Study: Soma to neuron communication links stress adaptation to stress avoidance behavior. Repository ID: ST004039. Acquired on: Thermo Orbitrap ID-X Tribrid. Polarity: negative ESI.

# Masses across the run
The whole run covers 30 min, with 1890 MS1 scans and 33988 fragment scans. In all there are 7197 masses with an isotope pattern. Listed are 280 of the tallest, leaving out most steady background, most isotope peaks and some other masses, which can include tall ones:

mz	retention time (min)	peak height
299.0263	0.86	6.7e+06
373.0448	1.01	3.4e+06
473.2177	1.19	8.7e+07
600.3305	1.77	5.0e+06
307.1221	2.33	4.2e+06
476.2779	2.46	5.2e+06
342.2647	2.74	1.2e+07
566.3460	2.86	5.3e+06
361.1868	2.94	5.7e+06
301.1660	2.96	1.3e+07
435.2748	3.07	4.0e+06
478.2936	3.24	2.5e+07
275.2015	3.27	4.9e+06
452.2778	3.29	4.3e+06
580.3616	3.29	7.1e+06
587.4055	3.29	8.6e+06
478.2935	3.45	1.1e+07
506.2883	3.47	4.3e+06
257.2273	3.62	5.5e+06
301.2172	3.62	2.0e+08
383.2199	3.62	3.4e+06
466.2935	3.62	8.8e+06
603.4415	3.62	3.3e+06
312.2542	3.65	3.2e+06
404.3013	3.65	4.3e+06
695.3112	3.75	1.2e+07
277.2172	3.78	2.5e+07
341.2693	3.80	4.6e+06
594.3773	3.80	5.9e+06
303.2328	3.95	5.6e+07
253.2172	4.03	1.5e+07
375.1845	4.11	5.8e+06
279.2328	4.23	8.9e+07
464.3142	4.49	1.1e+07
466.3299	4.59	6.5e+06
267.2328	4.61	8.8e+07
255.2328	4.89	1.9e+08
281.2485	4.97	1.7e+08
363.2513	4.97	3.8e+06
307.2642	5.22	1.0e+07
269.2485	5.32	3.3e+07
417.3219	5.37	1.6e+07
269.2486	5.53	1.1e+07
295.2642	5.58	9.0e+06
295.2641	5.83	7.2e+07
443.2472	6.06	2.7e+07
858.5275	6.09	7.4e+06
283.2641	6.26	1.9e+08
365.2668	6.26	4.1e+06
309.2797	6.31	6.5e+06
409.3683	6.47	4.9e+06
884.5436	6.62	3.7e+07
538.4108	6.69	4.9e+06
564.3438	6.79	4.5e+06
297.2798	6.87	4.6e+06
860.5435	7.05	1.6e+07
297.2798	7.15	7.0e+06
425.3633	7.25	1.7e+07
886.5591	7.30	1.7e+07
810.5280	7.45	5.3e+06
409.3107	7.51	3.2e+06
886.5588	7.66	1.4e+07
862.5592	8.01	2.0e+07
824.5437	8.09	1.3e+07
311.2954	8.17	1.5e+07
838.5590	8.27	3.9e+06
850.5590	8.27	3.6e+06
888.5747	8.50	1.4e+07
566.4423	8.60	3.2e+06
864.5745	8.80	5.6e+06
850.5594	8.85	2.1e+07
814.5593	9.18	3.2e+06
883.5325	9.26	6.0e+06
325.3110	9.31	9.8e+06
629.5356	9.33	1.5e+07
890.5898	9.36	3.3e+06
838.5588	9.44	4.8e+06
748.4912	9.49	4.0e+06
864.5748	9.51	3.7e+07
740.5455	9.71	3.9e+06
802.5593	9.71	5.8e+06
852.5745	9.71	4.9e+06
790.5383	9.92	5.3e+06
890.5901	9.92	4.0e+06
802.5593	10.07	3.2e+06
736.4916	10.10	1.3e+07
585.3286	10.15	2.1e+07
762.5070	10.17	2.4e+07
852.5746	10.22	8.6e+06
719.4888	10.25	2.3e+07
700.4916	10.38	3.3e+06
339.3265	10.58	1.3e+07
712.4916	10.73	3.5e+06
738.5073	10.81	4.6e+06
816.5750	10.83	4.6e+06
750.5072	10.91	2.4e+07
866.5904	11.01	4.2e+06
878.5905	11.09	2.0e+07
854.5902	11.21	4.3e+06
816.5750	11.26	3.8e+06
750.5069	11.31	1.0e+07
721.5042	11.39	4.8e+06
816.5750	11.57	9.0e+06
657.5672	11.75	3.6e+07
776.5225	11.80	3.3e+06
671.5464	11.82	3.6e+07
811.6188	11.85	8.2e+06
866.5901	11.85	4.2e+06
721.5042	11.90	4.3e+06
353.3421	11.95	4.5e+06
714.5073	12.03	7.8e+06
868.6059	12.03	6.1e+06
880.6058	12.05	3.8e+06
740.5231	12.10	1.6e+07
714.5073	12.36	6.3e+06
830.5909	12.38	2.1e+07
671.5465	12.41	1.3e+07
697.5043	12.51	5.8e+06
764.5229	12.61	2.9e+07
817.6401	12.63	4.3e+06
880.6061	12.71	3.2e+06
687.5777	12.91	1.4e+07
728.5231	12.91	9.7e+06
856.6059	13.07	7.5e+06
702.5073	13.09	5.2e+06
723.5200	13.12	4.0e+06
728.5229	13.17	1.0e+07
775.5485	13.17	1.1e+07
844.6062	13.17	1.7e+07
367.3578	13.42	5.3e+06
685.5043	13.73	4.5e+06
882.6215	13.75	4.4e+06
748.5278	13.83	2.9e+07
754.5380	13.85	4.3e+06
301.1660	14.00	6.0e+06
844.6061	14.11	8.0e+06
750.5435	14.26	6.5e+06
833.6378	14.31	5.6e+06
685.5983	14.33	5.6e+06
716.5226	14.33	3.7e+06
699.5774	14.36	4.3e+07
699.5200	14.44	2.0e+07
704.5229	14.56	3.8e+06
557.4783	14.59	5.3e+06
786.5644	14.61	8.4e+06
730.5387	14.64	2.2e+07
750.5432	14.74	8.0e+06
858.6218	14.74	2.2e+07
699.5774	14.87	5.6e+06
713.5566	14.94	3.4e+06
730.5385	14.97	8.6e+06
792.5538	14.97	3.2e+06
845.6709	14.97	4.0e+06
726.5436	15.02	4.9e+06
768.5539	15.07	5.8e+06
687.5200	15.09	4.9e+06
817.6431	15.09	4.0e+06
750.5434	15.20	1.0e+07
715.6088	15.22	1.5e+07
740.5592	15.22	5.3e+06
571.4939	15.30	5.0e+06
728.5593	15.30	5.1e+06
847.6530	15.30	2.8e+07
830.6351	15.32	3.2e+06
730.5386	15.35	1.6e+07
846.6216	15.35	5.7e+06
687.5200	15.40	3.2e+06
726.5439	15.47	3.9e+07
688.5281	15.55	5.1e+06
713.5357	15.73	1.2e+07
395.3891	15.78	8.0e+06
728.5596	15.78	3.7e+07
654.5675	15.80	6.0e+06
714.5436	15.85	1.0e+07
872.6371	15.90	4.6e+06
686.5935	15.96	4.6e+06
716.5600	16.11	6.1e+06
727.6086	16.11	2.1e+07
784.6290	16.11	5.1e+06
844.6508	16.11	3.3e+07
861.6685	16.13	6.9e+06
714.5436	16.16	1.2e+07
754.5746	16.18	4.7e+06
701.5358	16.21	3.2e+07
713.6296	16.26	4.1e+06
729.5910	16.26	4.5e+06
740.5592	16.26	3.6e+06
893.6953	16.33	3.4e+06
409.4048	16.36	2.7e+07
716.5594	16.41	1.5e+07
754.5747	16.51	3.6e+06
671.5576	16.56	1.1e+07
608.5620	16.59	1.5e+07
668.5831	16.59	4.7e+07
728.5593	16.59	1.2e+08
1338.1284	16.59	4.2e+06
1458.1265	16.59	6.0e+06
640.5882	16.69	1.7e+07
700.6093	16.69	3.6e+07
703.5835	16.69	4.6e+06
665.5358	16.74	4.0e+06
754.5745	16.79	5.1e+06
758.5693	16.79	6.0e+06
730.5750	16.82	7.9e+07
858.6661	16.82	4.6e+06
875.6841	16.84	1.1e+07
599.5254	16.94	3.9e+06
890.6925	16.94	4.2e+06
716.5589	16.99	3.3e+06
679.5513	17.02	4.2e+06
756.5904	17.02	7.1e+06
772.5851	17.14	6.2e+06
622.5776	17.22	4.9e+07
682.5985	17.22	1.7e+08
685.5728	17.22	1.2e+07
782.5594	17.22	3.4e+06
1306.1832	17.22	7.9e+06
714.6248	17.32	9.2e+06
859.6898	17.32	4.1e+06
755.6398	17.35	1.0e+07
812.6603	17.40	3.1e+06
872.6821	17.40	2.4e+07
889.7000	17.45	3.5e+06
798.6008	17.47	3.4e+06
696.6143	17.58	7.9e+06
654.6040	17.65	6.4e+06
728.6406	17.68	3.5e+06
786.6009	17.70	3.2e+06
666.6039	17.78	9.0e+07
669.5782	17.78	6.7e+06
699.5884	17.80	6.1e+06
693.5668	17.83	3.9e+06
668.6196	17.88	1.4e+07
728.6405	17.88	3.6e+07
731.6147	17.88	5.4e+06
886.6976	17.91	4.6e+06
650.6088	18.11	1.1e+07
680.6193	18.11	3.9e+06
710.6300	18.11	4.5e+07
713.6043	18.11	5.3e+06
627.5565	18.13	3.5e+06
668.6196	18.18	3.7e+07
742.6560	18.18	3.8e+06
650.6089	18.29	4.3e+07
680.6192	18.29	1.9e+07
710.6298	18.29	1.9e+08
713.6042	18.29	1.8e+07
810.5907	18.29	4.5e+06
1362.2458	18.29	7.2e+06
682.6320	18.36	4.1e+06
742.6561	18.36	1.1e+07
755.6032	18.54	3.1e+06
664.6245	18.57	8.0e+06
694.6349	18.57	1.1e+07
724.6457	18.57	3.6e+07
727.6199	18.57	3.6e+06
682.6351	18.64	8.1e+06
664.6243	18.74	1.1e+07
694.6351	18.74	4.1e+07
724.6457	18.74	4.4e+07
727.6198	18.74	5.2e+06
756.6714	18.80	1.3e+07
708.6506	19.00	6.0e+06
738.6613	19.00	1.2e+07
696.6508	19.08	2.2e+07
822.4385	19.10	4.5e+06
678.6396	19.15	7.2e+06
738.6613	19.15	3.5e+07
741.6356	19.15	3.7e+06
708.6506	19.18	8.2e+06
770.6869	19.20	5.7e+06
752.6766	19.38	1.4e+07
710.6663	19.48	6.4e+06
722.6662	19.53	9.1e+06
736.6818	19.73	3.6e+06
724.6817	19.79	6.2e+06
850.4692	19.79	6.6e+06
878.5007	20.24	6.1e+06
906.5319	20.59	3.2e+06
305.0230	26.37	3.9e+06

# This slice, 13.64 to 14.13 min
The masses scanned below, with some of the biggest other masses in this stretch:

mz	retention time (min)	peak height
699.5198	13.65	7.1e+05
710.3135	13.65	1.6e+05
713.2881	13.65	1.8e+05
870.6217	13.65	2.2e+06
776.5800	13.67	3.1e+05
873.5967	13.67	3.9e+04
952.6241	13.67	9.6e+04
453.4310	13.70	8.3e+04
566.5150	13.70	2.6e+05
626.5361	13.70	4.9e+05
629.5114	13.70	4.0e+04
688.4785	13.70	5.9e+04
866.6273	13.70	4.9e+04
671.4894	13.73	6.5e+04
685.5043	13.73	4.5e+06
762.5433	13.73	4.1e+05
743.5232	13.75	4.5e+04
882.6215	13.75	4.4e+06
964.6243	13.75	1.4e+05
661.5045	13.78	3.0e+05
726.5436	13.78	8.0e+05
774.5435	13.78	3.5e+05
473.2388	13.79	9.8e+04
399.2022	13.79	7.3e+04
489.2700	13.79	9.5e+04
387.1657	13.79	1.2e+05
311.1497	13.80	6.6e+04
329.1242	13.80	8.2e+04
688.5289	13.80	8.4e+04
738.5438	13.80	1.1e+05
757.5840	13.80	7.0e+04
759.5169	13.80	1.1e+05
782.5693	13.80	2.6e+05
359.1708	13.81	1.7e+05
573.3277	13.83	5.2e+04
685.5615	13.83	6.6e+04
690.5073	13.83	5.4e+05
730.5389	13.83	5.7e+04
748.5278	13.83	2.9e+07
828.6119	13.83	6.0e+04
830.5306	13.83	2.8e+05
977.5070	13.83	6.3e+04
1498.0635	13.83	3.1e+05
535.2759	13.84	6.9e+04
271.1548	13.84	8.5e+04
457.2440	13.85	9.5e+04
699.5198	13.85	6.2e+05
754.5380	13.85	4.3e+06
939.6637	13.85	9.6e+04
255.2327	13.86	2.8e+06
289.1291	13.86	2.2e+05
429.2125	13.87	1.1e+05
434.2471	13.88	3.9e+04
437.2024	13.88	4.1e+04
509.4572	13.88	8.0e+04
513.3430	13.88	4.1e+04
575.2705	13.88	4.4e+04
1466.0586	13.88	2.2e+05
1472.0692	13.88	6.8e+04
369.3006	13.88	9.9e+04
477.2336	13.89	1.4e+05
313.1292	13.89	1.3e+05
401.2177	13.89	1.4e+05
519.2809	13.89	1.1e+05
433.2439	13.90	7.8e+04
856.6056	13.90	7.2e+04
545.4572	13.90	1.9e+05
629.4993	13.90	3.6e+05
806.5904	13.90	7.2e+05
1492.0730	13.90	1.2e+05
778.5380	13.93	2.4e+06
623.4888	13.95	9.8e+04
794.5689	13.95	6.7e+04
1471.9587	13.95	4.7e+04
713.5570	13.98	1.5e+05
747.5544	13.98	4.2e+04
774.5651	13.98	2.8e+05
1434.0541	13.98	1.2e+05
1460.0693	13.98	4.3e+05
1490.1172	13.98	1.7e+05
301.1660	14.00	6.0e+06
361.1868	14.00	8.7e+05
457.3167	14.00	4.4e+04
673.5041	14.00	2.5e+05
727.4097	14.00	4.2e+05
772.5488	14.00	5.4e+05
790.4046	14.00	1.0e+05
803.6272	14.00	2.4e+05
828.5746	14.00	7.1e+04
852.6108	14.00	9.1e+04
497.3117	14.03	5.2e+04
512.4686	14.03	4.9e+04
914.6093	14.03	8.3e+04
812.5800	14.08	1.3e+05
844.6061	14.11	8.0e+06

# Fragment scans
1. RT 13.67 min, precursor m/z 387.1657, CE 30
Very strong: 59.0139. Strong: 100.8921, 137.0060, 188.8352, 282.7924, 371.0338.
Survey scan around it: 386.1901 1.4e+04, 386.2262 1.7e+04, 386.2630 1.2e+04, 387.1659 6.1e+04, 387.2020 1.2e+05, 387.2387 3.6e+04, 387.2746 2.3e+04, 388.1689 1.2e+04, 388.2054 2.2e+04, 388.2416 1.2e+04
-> Best ion formula, uncertain: C18H27O9-. This scan alone may not settle the call. The spectrum may be mixed.

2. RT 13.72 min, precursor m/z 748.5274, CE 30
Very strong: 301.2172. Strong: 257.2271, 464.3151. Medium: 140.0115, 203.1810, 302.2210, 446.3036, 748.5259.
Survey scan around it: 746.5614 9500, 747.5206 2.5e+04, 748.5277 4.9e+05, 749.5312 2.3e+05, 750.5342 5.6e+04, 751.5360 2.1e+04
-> Ion formula C43H75NO7P-; adduct and structure open. Confidence 1.00. Likely class: Glycerophospholipids.
Fragment ions:
140.0115 = C2H7NO4P-
203.1810 = C15H23-
257.2271 = C19H29-
301.2172 = C20H29O2-
446.3036 = C23H45NO5P-
464.3151 = C23H47NO6P-
748.5259 = C43H75NO7P- precursor

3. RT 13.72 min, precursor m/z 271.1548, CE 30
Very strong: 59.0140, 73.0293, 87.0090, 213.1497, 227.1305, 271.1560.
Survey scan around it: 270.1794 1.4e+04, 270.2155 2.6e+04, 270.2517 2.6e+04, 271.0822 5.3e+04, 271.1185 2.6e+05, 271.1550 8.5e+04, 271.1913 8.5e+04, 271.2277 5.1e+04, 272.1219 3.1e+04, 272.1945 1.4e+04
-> Ion formula C14H23O5-; adduct and structure open. Confidence 0.99.
Fragment ions:
59.0140 = C2H3O2-
73.0293 = C3H5O2-
87.0090 = C3H3O3-
213.1497 = C12H21O3- (C2H2O2 lost)
271.1560 = C14H23O5- precursor

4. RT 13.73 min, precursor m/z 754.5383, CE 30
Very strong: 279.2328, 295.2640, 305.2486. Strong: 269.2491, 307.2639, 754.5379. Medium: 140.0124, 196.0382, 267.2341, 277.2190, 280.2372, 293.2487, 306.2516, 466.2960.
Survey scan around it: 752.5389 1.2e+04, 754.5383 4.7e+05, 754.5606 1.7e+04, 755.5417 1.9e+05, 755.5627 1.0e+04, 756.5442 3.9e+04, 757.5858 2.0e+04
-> Fragments are those of a phosphatidylethanolamine. Mass fits PE 37:3, C42H78NO8P, as [M-H]-. Sum composition; the individual chains are not resolved.
Fragment ions:
140.0124 = C2H7NO4P-
196.0382 = C5H11NO5P-
269.2491 = C17H33O2-
279.2328 = C18H31O2-
293.2487 = C19H33O2-
295.2640 = C19H35O2-
305.2486 = C20H33O2-
307.2639 = C20H35O2-
754.5379 = C42H77NO8P- precursor

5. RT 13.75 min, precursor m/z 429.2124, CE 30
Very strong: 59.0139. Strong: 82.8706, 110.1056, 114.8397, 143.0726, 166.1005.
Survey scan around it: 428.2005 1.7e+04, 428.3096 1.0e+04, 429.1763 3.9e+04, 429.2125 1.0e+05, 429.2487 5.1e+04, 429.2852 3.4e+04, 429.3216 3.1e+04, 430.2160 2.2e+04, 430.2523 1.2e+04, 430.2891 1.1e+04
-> Best ion formula, uncertain: C21H33O9-. This scan alone may not settle the call. Confidence 0.83. The spectrum may be mixed.
Fragment ions:
59.0139 = C2H3O2-
166.1005 = C10H14O2-•

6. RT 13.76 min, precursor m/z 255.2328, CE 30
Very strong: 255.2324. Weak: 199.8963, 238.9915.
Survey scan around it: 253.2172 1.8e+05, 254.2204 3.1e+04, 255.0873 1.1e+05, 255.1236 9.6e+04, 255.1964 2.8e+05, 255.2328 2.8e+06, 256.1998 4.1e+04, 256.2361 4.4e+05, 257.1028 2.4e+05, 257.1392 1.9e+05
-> Best ion formula, uncertain: C16H31O2-. This scan alone may not settle the call.

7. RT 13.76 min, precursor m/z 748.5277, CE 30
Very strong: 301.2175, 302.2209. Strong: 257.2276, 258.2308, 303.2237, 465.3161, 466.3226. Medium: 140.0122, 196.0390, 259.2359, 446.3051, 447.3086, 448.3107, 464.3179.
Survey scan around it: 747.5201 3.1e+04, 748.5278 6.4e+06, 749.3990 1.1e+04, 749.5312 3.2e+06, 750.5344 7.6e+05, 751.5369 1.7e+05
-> Ion formula C43H75NO7P-; adduct and structure open. Confidence 0.99. Likely class: Glycerophospholipids.
Fragment ions:
140.0122 = C2H7NO4P-
257.2276 = C19H29-
301.2175 = C20H29O2-
446.3051 = C23H45NO5P-
466.3226 = C27H47O4P-•

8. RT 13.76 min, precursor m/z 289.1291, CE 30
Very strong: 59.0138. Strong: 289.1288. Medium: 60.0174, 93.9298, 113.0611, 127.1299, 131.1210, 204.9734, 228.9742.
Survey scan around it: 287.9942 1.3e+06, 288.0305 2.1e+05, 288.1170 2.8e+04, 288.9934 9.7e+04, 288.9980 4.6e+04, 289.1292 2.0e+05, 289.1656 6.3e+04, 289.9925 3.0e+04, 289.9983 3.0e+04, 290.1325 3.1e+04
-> Ion formula C13H21O7-; adduct and structure open. This scan alone may not settle the call. Confidence 0.95. The spectrum may be mixed.
Fragment ions:
59.0138 = C2H3O2-
113.0611 = C6H9O2-
289.1288 = C13H21O7- precursor

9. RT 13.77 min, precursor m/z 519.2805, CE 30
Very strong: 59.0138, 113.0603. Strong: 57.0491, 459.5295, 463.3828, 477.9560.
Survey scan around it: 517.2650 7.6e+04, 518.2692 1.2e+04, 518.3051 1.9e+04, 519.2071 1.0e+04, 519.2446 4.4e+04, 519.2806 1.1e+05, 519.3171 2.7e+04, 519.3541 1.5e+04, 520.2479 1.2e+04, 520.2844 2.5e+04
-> Best ion formula, uncertain: C25H43O11-. This ion alone may not settle the call. Some main peaks are unassigned, so the spectrum may be mixed.

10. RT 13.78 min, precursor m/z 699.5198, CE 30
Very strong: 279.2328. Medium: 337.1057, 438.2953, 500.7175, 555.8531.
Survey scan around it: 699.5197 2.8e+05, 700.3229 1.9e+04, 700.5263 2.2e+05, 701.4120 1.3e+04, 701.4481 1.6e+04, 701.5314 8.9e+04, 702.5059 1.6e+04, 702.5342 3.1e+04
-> Best ion formula, uncertain: C43H71O7-. Confidence 0.72.
Fragment ions:
279.2328 = C18H31O2-

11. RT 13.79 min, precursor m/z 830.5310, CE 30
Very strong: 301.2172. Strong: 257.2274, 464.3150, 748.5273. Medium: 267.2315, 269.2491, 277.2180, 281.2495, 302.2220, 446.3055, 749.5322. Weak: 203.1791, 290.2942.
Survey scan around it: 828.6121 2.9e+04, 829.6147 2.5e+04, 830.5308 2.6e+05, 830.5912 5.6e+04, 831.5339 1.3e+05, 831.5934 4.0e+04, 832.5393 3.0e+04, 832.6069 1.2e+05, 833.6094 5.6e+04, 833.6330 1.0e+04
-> Elutes with scan 2, and the two masses fit one molecule, C43H76NO7P, as [M-H]- there and [M-H+CH3COONa]- here. That would make the ion C45H78NNaO9P-.
Fragment ions:
257.2274 = C19H29-
269.2491 = C17H33O2-
277.2180 = C18H29O2-
281.2495 = C18H33O2-
301.2172 = C20H29O2-
446.3055 = C30H40NO2-

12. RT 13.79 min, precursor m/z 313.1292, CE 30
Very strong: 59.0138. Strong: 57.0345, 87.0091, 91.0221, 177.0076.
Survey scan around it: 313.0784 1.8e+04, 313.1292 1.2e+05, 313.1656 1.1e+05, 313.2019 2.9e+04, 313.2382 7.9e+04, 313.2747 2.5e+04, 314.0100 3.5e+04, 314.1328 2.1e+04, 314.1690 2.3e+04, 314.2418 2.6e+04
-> Best ion formula, uncertain: C15H21O7-. This scan alone may not settle the call. Confidence 0.81. The spectrum may be mixed.
Fragment ions:
57.0345 = C3H5O-
59.0138 = C2H3O2-
87.0091 = C3H3O3-

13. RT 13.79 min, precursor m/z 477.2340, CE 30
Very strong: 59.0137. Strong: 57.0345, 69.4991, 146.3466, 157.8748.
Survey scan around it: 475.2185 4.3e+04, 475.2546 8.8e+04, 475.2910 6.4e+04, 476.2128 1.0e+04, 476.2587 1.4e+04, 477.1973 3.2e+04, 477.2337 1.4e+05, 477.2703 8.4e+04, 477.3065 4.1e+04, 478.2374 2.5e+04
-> Best ion formula, uncertain: C22H37O11-. Confidence 0.50. The spectrum may be mixed.
Fragment ions:
57.0345 = C3H5O-
59.0137 = C2H3O2-

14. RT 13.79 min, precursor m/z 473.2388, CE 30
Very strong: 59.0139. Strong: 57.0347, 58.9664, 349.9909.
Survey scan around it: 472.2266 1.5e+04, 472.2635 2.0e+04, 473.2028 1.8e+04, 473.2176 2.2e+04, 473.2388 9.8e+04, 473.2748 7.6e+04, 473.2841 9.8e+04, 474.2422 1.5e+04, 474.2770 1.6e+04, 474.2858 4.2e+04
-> Best ion formula, uncertain: C23H37O10-. This scan alone may not settle the call. Confidence 0.84. The spectrum may be mixed.
Fragment ions:
57.0347 = C3H5O-
59.0139 = C2H3O2-

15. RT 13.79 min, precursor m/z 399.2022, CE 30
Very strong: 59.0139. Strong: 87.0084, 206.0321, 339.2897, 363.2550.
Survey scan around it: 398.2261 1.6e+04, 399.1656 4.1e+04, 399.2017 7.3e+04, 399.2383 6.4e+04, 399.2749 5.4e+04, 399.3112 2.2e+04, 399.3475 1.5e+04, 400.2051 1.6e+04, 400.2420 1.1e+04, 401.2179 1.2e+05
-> Best ion formula, uncertain: C20H31O8-. Confidence 0.64. The spectrum may be mixed.
Fragment ions:
59.0139 = C2H3O2-
87.0084 = C3H3O3-

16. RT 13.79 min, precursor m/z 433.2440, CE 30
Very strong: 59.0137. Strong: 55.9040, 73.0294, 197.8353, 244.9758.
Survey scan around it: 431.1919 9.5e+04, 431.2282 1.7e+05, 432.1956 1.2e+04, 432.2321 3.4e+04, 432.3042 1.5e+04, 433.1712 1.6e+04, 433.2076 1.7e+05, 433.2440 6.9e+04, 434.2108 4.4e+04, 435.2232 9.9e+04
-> Best ion formula, uncertain: C21H37O9-. This ion alone may not settle the call. Confidence 0.87. The spectrum may be mixed.
Fragment ions:
59.0137 = C2H3O2-
73.0294 = C3H5O2-

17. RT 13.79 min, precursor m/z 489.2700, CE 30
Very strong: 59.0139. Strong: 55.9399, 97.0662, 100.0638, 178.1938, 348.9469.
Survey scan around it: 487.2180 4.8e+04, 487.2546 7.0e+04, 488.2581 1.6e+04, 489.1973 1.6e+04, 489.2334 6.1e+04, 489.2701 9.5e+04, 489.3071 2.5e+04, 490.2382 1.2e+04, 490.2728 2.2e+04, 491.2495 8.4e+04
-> Best ion formula, uncertain: C24H41O10-. This scan alone may not settle the call. Confidence 0.88. The spectrum may be mixed.
Fragment ions:
59.0139 = C2H3O2-
97.0662 = C6H9O-

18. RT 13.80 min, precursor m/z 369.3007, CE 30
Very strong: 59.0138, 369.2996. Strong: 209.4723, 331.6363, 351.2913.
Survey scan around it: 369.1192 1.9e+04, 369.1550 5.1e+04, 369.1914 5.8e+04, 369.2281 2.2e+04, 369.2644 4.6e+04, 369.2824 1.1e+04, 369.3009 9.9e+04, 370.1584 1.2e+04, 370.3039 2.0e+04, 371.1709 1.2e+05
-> Ion formula C22H41O4-; adduct and structure open. Confidence 0.99. The spectrum may be mixed.
Candidates for C22H42O4 [M-H]-, with the chance of each:
Docosanedioate, O=C(O)CCCCCCCCCCCCCCCCCCCCC(=O)O (0.18)
something else (0.82)
Fragment ions:
59.0138 = C2H3O2-
351.2913 = C22H39O3- (H2O lost)
369.2996 = C22H41O4- precursor

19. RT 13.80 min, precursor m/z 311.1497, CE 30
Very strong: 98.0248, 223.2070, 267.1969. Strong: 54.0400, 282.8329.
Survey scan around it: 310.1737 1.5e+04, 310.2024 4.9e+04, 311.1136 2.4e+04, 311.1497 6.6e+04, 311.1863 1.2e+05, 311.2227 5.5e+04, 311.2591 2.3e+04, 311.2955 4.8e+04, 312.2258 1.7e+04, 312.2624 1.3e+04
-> Best ion formula, uncertain: C16H23O6-. This ion alone may not settle the call. The spectrum may be mixed.

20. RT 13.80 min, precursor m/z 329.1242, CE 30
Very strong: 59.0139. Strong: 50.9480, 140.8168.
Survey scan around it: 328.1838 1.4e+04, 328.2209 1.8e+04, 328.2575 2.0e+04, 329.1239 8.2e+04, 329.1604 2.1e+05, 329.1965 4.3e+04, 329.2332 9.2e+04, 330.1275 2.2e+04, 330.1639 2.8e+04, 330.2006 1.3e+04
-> Ion formula C15H21O8-; adduct and structure open. This scan alone may not settle the call. Confidence 0.90. The spectrum may be mixed.
Fragment ions:
59.0139 = C2H3O2-

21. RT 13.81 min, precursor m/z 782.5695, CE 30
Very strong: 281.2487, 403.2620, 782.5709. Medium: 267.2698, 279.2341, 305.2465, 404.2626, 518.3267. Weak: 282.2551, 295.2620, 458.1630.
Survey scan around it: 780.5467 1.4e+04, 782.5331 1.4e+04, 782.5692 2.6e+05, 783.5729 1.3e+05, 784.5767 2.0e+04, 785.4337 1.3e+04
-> Ion C44H81NO8P-, likely [M-H]- of C44H82NO8P; structure open. Confidence 0.94. Likely class: Glycerophospholipids.
Fragment ions:
267.2698 = C18H35O-
281.2487 = C18H33O2-
403.2620 = C21H40O5P-
782.5709 = C44H81NO8P- precursor

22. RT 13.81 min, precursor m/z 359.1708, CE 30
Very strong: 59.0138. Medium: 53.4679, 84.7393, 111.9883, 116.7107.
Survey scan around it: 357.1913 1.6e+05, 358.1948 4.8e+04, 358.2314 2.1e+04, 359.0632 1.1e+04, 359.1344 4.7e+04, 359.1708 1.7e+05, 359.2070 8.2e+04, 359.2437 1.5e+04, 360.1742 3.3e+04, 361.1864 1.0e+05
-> Ion formula C17H27O8-; adduct and structure open. This scan alone may not settle the call. Confidence 0.97.
Fragment ions:
59.0138 = C2H3O2-

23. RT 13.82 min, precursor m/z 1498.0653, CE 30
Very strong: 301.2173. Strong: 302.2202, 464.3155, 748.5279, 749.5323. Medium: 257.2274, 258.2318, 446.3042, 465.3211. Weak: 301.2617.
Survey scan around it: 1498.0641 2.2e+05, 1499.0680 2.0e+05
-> Appears at about the same time as scan 2, and together they fit one molecule, C43H76NO7P, as [M-H]- there and [2M-H]- here. That would make the ion C86H151N2O14P2-.
Fragment ions:
257.2274 = C19H29-
446.3042 = C23H45NO5P-

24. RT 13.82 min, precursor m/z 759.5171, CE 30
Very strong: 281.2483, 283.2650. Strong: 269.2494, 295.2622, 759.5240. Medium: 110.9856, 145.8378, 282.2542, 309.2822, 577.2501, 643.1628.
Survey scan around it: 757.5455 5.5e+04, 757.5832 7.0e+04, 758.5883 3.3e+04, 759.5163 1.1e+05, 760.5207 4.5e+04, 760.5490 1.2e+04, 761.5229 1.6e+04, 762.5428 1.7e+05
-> Best ion formula, uncertain: C41H76O10P-. Confidence 0.67.
Candidates for C40H75O8P [M+HCOO]-, with the chance of each:
CCCCCCCCC=CCCCCCCCC(=O)OCC(COP(=O)(O)OC)OC(=O)CCCCCCCC=CCCCCCCCC (0.07)
something else (0.93)
Fragment ions:
110.9856 = CH4O4P-
269.2494 = C17H33O2-
281.2483 = C18H33O2-
283.2650 = C18H35O2-
759.5240 = C41H76O10P- precursor

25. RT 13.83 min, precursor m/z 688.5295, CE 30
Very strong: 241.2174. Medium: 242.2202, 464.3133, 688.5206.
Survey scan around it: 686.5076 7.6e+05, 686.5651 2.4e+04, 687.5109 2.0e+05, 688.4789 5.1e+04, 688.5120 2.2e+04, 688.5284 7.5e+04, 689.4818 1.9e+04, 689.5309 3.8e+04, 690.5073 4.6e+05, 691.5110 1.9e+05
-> Ion C38H75NO7P-, likely [M-H]- of C38H76NO7P; structure open. Confidence 0.99. Likely class: Glycerophospholipids.
Fragment ions:
241.2174 = C15H29O2-
464.3133 = C23H47NO6P-
688.5206 = C38H75NO7P- precursor

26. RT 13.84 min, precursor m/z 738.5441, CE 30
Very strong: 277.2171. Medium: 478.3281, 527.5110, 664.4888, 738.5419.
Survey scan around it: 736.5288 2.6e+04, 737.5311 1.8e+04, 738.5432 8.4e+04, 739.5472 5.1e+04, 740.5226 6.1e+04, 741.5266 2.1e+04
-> Likely the lipid PC O-34:4 (C42H78NO7P, [M-H]-). Confidence 0.72.
Fragment ions:
277.2171 = C18H29O2-
738.5419 = C42H77NO7P- precursor

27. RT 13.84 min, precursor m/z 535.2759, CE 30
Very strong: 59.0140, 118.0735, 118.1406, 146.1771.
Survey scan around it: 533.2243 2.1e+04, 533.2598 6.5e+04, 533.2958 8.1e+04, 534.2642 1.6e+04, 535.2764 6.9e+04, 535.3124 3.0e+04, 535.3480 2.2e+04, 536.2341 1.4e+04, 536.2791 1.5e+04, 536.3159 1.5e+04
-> Best ion formula, uncertain: C25H43O12-. This ion alone may not settle the call. Some main peaks are unassigned, so the spectrum may be mixed.

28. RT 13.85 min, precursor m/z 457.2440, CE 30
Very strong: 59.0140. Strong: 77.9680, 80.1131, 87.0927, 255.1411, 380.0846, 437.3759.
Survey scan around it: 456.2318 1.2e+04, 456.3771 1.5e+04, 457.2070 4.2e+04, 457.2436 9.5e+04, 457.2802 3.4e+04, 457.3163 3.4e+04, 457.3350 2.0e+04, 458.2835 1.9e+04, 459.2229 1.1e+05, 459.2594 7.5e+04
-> Best ion formula, uncertain: C23H37O9-. This scan alone may not settle the call. Some main peaks are unassigned, so the spectrum may be mixed. The spectrum may be mixed.

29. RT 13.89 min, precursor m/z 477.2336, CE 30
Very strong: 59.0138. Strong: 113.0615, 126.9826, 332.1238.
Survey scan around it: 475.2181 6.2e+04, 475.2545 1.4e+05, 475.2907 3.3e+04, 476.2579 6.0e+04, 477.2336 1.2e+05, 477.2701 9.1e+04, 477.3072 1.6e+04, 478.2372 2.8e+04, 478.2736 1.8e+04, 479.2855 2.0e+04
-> Ion formula C22H37O11-; adduct and structure open. Confidence 0.93.
Fragment ions:
59.0138 = C2H3O2-
113.0615 = C6H9O2-

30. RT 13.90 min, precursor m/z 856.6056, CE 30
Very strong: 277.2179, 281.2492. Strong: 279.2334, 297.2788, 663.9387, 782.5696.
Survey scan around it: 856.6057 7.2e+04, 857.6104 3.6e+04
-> Level 3: PC 18:3_19:0 | C45H84NO8P | [M+CH3COO]-.
Fragment ions:
277.2179 = C18H29O2-
279.2334 = C18H31O2-
281.2492 = C18H33O2-
782.5696 = C44H81NO8P- (C3H6O2 lost)

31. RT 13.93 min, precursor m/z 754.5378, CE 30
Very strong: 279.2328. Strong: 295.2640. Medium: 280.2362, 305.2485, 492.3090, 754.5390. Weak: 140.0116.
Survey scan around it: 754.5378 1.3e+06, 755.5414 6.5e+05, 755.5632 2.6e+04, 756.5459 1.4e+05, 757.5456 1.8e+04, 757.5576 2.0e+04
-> Level 3: PE 18:2_19:1 | C42H78NO8P | [M-H]-.
Fragment ions:
279.2328 = C18H31O2-
295.2640 = C19H35O2-
305.2485 = C20H33O2-
492.3090 = C24H47NO7P-
754.5390 = C42H77NO8P- precursor

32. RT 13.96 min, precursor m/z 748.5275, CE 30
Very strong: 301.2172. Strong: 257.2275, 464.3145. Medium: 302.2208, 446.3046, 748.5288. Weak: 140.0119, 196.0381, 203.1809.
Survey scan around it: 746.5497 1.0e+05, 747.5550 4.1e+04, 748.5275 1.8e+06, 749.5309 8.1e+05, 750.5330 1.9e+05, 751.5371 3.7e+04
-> Ion formula C43H75NO7P-; adduct and structure open. Confidence 1.00. Likely class: Glycerophospholipids.
Fragment ions:
257.2275 = C19H29-
301.2172 = C20H29O2-
446.3046 = C23H45NO5P-
464.3145 = C23H47NO6P-
748.5288 = C43H75NO7P- precursor

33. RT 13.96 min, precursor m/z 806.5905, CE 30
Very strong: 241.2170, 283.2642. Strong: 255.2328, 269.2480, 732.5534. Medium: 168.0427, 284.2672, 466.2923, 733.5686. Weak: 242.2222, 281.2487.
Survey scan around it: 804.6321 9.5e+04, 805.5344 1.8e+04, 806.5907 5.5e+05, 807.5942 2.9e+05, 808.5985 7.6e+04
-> phosphatidylcholine; PC 33:0; C41H82NO8P; [M+CH3COO]-. Only the total of carbons and double bonds is known.
Fragment ions:
168.0427 = C4H11NO4P-
241.2170 = C15H29O2-
255.2328 = C16H31O2-
269.2480 = C17H33O2-
283.2642 = C18H35O2-
732.5534 = C40H79NO8P- (C3H6O2 lost)

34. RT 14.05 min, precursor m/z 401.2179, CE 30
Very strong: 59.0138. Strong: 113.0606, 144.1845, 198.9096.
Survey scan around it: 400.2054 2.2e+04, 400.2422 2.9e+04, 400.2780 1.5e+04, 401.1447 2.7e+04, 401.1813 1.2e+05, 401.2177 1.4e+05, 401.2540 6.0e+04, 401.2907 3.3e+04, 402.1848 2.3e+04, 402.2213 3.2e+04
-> Best ion formula, uncertain: C20H33O8-. Confidence 0.89. The spectrum may be mixed.
Fragment ions:
59.0138 = C2H3O2-
113.0606 = C6H9O2-

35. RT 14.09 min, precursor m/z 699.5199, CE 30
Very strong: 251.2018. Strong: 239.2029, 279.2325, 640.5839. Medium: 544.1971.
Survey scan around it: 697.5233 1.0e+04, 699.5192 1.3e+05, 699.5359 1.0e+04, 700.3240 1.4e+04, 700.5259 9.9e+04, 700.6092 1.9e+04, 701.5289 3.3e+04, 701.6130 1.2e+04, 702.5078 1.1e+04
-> Best ion formula, uncertain: C43H71O7-. Confidence 0.59.
Fragment ions:
251.2018 = C16H27O2-
279.2325 = C18H31O2-

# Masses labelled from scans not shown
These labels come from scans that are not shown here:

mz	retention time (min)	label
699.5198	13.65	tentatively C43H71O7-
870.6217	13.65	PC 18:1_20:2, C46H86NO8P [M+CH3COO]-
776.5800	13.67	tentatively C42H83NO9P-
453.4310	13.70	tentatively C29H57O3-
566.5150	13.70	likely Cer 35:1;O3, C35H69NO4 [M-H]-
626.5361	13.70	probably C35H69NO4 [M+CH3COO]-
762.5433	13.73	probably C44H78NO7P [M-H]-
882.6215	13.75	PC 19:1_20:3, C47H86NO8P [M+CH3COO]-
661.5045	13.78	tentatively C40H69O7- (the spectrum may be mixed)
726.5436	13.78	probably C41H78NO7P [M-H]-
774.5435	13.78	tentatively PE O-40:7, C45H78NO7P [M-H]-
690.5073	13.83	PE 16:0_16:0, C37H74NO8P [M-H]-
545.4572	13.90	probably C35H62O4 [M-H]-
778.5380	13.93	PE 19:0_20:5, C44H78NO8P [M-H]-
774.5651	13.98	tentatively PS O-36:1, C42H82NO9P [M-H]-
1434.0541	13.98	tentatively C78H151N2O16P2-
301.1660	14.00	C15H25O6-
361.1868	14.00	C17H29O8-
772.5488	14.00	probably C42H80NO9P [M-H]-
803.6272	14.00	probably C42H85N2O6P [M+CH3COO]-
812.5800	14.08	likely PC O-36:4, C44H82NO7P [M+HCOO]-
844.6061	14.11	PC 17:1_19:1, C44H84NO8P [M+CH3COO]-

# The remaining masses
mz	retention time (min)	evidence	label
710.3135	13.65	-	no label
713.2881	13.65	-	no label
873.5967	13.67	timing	probably [M+NO3]- of the molecule that gives 870.6217 (PC 18:1_20:2)
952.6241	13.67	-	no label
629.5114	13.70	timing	probably [M+NO3]- of the molecule that gives 566.5150 (likely Cer 35:1;O3)
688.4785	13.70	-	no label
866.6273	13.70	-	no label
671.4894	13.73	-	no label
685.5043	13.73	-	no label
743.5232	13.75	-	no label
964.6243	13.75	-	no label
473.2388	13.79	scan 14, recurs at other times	tentatively C23H37O10- (the spectrum may be mixed) (perhaps background, or a peak's tail)
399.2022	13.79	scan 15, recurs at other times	tentatively C20H31O8- (the spectrum may be mixed) (perhaps background, or a peak's tail)
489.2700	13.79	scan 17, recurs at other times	tentatively C24H41O10- (the spectrum may be mixed) (perhaps background, or a peak's tail)
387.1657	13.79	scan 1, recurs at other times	tentatively C18H27O9- (the spectrum may be mixed) (perhaps background, or a peak's tail)
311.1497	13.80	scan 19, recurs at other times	tentatively C16H23O6- (the spectrum may be mixed) (perhaps background, or a peak's tail)
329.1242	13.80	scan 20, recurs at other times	probably C15H21O8- (the spectrum may be mixed) (perhaps background, or a peak's tail)
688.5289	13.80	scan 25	probably C38H76NO7P [M-H]-
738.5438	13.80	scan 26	likely PC O-34:4, C42H78NO7P [M-H]-
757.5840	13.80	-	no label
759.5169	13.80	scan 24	tentatively C41H76O10P-
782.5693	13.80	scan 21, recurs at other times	probably C44H82NO8P [M-H]- (perhaps background, or a peak's tail)
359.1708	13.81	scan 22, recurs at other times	probably C17H27O8- (perhaps background, or a peak's tail)
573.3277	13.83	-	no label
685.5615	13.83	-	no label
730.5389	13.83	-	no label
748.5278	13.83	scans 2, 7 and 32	C43H75NO7P-, which with 830.5306 and 1498.0635 fits [M-H]- of C43H76NO7P
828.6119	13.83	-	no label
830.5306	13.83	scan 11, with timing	probably [M-H+CH3COONa]- of the molecule that gives 748.5278 (C43H76NO7P)
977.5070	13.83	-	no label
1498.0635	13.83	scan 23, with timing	probably [2M-H]- of the molecule that gives 748.5278 (C43H76NO7P)
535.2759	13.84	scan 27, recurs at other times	tentatively C25H43O12- (the spectrum may be mixed) (perhaps background, or a peak's tail)
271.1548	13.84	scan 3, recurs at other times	C14H23O5- (perhaps background, or a peak's tail)
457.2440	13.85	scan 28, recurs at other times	tentatively C23H37O9- (the spectrum may be mixed) (perhaps background, or a peak's tail)
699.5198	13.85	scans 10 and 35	tentatively C43H71O7-
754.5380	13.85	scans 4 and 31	PE 37:3, C42H78NO8P [M-H]-
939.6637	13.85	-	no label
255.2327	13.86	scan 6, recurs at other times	tentatively C16H31O2- (perhaps background, or a peak's tail)
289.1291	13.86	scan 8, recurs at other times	probably C13H21O7- (the spectrum may be mixed) (perhaps background, or a peak's tail)
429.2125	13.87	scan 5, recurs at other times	tentatively C21H33O9- (the spectrum may be mixed) (perhaps background, or a peak's tail)
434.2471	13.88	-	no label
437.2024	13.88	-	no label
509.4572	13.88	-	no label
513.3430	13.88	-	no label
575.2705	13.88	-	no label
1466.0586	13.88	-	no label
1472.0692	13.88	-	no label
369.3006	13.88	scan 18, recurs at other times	C22H41O4- (the spectrum may be mixed) (perhaps background, or a peak's tail)
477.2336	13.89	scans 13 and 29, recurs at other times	tentatively C22H37O11- (the spectrum may be mixed) (perhaps background, or a peak's tail)
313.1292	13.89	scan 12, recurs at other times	tentatively C15H21O7- (the spectrum may be mixed) (perhaps background, or a peak's tail)
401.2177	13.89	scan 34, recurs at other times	tentatively C20H33O8- (the spectrum may be mixed) (perhaps background, or a peak's tail)
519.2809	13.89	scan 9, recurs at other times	tentatively C25H43O11- (the spectrum may be mixed) (perhaps background, or a peak's tail)
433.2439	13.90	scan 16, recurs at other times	tentatively C21H37O9- (the spectrum may be mixed) (perhaps background, or a peak's tail)
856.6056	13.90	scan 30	PC 18:3_19:0, C45H84NO8P [M+CH3COO]-
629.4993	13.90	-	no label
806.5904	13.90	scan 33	PC 33:0, C41H82NO8P [M+CH3COO]-
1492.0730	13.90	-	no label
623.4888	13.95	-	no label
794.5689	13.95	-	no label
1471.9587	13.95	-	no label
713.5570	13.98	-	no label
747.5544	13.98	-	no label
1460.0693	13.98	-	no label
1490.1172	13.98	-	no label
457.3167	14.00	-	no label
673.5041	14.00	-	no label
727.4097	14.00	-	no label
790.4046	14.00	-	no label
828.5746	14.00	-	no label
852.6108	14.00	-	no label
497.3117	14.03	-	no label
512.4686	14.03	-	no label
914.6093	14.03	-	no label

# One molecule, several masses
- At 13.65 min, 2 masses probably come from one molecule, PC 18:1_20:2 (C46H86NO8P): 870.6217 [M+CH3COO]- and 873.5967 [M+NO3]-.
- At 13.70 min, 2 masses probably come from one molecule, likely Cer 35:1;O3 (C35H69NO4): 566.5150 [M-H]- and 629.5114 [M+NO3]-.
- At 13.83 min, 3 masses probably come from one molecule, C43H76NO7P: 748.5278 [M-H]-, 830.5306 [M-H+CH3COONa]- and 1498.0635 [2M-H]-.